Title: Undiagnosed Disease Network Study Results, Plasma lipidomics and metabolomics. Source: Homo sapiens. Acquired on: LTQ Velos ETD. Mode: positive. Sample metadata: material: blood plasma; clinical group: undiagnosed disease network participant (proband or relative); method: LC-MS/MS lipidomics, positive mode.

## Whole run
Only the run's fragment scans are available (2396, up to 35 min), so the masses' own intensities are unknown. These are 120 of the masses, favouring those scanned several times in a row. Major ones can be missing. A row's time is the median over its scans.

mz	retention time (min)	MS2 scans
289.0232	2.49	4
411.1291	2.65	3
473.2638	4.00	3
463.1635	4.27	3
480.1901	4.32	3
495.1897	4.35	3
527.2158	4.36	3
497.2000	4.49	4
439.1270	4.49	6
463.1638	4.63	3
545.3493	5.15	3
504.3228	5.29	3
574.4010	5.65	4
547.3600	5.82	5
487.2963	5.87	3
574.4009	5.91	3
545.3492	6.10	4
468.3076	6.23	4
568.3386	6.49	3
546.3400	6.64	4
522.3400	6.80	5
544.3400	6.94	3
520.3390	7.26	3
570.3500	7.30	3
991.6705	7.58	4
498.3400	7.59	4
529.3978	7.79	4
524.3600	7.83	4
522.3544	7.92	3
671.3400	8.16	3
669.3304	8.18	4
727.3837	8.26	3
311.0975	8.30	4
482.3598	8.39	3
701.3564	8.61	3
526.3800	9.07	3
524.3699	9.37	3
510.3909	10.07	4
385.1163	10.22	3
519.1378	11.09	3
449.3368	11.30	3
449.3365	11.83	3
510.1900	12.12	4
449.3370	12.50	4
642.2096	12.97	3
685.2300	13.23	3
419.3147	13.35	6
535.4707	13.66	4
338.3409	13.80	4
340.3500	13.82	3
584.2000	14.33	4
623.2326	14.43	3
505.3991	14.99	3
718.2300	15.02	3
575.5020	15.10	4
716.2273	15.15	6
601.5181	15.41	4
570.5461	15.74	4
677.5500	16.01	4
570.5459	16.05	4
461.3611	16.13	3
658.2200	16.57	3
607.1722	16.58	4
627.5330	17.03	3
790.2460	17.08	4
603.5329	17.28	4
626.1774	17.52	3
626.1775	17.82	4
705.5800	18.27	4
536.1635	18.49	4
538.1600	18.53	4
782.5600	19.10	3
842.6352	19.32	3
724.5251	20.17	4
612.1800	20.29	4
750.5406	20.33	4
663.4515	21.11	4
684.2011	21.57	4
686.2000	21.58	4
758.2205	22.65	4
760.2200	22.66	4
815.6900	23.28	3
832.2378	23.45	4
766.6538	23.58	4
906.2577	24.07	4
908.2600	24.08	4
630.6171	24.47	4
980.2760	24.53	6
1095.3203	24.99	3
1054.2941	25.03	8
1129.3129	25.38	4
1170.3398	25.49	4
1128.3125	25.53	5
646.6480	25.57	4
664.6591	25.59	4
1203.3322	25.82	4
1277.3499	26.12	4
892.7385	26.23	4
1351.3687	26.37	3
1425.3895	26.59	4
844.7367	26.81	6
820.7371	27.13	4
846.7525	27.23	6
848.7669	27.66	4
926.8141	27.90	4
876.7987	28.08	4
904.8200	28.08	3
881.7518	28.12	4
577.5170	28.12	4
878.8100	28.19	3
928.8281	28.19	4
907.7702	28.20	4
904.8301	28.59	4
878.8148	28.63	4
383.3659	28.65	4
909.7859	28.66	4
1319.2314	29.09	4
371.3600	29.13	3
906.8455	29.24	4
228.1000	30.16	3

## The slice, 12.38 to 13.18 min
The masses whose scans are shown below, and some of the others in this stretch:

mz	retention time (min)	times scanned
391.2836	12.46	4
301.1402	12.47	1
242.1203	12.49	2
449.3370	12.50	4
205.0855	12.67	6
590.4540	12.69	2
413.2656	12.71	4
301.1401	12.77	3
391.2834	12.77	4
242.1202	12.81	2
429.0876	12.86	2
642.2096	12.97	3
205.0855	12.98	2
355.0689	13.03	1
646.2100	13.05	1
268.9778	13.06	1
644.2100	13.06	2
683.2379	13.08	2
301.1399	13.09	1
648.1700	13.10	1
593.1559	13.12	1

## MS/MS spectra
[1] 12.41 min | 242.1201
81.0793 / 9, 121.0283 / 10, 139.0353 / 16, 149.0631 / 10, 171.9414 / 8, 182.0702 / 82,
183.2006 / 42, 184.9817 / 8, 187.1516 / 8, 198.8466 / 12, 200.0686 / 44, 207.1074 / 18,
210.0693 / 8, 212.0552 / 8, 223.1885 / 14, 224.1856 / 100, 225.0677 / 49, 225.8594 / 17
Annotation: Best ion formula, uncertain: C12H20NO2S+. A better scan would help confirm this. Much of the strong signal is not assigned to this ion.

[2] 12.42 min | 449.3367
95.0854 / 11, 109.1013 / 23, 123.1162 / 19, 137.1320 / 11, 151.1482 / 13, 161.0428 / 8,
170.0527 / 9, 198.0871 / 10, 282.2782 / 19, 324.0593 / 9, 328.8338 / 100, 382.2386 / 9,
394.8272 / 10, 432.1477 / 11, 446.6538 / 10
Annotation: The ion is C26H45N2O4+. A better scan would help confirm this.

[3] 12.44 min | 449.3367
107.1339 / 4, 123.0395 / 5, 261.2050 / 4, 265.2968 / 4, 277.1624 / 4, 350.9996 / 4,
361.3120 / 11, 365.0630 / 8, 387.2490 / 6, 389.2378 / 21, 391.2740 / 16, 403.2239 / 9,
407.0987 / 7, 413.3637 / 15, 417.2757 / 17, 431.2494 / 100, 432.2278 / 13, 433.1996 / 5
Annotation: Best ion formula, uncertain: C26H45N2O4+. A better scan would help confirm this. Much of the strong signal is not assigned to this ion.

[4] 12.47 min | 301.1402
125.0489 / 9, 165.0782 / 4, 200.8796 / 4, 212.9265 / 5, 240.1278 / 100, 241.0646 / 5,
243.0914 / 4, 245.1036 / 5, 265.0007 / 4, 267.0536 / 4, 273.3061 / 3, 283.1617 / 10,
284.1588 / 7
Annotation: The ion is C16H22NaO4+. This ion alone may not settle the call.

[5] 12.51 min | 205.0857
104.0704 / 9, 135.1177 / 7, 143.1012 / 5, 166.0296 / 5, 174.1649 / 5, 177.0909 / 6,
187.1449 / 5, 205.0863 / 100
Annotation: Best ion formula, uncertain: C12H13O3+. A better scan would help confirm this.

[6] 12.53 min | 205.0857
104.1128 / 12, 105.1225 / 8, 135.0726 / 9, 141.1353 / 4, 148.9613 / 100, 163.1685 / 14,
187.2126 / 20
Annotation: Best ion formula, uncertain: C12H13O3+. A better scan would help confirm this. Much of the strong signal is not assigned to this ion.

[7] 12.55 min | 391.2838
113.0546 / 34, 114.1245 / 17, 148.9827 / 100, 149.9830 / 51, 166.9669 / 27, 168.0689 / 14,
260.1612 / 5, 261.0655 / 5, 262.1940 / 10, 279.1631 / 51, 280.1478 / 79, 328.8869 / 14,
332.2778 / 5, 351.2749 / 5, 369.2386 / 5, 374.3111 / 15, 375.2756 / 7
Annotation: Best ion formula, uncertain: C24H39O4+. A better scan would help confirm this. Much of the strong signal is not assigned to this ion.

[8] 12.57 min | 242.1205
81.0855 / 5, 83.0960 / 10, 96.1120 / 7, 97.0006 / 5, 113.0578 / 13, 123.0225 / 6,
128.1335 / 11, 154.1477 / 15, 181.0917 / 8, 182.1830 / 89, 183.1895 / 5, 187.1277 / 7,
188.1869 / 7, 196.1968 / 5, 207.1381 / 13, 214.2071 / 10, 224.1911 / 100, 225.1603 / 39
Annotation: Best ion formula, uncertain: C12H20NO2S+. A better scan would help confirm this. Much of the strong signal is not assigned to this ion.

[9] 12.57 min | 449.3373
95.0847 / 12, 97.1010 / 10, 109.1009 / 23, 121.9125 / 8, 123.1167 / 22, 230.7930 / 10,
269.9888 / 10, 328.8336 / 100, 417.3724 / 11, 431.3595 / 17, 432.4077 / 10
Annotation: Best ion formula, uncertain: C26H45N2O4+. A better scan would help confirm this.

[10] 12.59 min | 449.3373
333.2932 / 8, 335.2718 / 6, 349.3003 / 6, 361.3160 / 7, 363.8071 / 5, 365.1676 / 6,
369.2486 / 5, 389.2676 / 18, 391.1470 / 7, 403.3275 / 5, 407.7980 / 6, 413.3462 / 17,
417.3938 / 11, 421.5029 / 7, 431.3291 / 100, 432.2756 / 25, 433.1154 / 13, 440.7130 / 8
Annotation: Best ion formula, uncertain: C26H45N2O4+. A better scan would help confirm this.

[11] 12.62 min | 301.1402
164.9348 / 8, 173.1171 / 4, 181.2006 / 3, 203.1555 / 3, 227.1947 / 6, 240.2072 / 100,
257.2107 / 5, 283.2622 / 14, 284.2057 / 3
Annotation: Best ion formula, uncertain: C16H22NaO4+. A better scan would help confirm this.

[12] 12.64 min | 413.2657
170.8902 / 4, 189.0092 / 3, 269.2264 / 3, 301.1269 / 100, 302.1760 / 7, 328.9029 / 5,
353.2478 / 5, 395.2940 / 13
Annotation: Best ion formula, uncertain: C24H38NaO4+. This ion alone may not settle the call.

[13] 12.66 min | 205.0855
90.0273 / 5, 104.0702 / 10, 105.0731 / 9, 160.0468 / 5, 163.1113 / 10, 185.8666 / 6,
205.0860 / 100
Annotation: Best ion formula, uncertain: C12H13O3+. A better scan would help confirm this.

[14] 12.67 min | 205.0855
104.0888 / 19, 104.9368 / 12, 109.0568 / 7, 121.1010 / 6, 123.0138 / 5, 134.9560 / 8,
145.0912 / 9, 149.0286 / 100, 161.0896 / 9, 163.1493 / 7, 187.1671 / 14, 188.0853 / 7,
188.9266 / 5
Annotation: Best ion formula, uncertain: C12H13O3+. A better scan would help confirm this. Much of the strong signal is not assigned to this ion.

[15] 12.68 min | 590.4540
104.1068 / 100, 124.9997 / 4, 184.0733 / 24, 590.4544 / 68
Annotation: A weak lead: LPC O-24:2, C32H64NO6P, [M+H]+. Confidence 0.67.
Assigned peaks: 590.4544 = C32H65NO6P+ (precursor); 184.0733 = C5H15NO4P+; 124.9997 = C2H6O4P+; 104.1068 = C5H14NO+

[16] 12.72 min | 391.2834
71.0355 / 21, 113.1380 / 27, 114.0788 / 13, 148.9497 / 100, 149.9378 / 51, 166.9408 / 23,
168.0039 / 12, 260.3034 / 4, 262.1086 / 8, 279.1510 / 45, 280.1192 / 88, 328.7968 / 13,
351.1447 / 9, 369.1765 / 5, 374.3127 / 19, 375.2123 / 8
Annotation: Best ion formula, uncertain: C24H39O4+. A better scan would help confirm this. Much of the strong signal is not assigned to this ion.

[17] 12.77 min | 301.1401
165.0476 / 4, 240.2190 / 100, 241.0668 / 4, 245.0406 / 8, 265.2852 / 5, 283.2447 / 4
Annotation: Best ion formula, uncertain: C16H22NaO4+. A better scan would help confirm this.

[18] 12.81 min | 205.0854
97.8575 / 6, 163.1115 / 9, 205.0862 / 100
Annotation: Best ion formula, uncertain: C12H13O3+. A better scan would help confirm this.

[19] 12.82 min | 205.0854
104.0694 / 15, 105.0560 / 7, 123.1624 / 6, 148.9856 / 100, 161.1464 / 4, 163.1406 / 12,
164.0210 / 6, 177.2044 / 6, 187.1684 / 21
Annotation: Best ion formula, uncertain: C12H13O3+. A better scan would help confirm this. Much of the strong signal is not assigned to this ion.

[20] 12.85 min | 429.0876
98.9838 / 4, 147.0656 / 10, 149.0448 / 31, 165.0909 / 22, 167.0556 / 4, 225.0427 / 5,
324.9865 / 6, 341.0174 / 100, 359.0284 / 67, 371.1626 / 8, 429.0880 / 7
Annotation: Likely siloxane background ion. Confidence 0.95.

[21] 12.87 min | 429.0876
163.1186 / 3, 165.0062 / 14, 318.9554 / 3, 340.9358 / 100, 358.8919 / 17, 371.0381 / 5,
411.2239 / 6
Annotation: Likely siloxane background ion. A better scan would help confirm this. Confidence 0.93.

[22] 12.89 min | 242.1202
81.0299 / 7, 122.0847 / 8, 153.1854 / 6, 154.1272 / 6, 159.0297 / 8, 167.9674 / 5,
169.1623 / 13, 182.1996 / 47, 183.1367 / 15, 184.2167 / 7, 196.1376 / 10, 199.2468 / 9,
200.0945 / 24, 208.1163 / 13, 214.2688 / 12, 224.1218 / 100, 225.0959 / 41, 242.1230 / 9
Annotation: Best ion formula, uncertain: C12H20NO2S+. A better scan would help confirm this. Much of the strong signal is not assigned to this ion.

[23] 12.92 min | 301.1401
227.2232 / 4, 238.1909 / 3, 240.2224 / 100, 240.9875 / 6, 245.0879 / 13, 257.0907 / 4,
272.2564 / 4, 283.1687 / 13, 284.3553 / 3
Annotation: Best ion formula, uncertain: C16H22NaO4+. A better scan would help confirm this.

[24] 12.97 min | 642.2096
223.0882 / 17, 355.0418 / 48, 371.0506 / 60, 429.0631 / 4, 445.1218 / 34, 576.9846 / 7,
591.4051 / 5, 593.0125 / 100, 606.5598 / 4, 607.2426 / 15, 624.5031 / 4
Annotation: Likely siloxane background ion. A better scan would help confirm this. Confidence 0.93.

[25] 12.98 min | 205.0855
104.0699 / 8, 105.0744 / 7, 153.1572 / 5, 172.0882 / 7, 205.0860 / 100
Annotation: Best ion formula, uncertain: C12H13O3+. A better scan would help confirm this.

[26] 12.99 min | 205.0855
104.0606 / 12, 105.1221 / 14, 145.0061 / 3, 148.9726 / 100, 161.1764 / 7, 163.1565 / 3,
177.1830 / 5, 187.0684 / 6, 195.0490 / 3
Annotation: Best ion formula, uncertain: C12H13O3+. A better scan would help confirm this. Much of the strong signal is not assigned to this ion.

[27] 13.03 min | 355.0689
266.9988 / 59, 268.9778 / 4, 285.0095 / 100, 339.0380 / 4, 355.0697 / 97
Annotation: Likely siloxane background ion. Confidence 0.95.

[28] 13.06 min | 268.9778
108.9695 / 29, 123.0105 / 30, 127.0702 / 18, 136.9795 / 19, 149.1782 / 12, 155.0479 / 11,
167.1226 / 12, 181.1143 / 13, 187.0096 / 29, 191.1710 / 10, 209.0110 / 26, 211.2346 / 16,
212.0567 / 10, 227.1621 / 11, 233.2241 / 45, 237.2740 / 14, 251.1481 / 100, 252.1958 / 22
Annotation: Likely inorganic or metal-containing ion. A better scan would help confirm this. Confidence 0.78.

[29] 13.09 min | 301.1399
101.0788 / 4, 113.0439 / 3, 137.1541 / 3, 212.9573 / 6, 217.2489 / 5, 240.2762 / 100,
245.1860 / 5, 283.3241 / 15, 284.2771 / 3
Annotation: The ion is C16H22NaO4+. This ion alone may not settle the call.

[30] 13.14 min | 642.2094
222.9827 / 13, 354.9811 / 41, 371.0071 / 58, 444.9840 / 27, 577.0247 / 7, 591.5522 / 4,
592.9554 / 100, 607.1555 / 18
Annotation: Likely siloxane background ion. A better scan would help confirm this. Confidence 0.93.

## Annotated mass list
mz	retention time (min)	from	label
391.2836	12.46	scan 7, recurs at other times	tentatively C24H39O4+ (the spectrum may be mixed) (perhaps background, or a peak's tail)
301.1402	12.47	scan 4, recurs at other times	probably C16H22NaO4+ (perhaps background, or a peak's tail)
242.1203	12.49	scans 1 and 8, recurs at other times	tentatively C12H20NO2S+ (the spectrum may be mixed) (perhaps background, or a peak's tail)
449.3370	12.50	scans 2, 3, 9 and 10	probably C26H45N2O4+
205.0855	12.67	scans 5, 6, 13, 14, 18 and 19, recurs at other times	tentatively C12H13O3+ (perhaps background, or a peak's tail)
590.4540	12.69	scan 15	tentatively LPC O-24:2, C32H64NO6P [M+H]+
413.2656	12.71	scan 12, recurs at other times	tentatively C24H38NaO4+ (perhaps background, or a peak's tail)
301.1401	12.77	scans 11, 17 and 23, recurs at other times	tentatively C16H22NaO4+ (perhaps background, or a peak's tail)
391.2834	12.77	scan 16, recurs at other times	tentatively C24H39O4+ (the spectrum may be mixed) (perhaps background, or a peak's tail)
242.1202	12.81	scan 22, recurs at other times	tentatively C12H20NO2S+ (the spectrum may be mixed) (perhaps background, or a peak's tail)
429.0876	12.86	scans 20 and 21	probably a siloxane background ion
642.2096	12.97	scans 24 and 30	probably a siloxane background ion
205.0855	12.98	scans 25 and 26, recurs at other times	tentatively C12H13O3+ (perhaps background, or a peak's tail)
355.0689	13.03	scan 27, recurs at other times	probably a siloxane background ion (perhaps background, or a peak's tail)
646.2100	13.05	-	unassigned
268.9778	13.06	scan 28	probably an inorganic or metal-containing ion
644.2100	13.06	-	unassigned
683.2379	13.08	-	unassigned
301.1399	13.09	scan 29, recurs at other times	probably C16H22NaO4+ (perhaps background, or a peak's tail)
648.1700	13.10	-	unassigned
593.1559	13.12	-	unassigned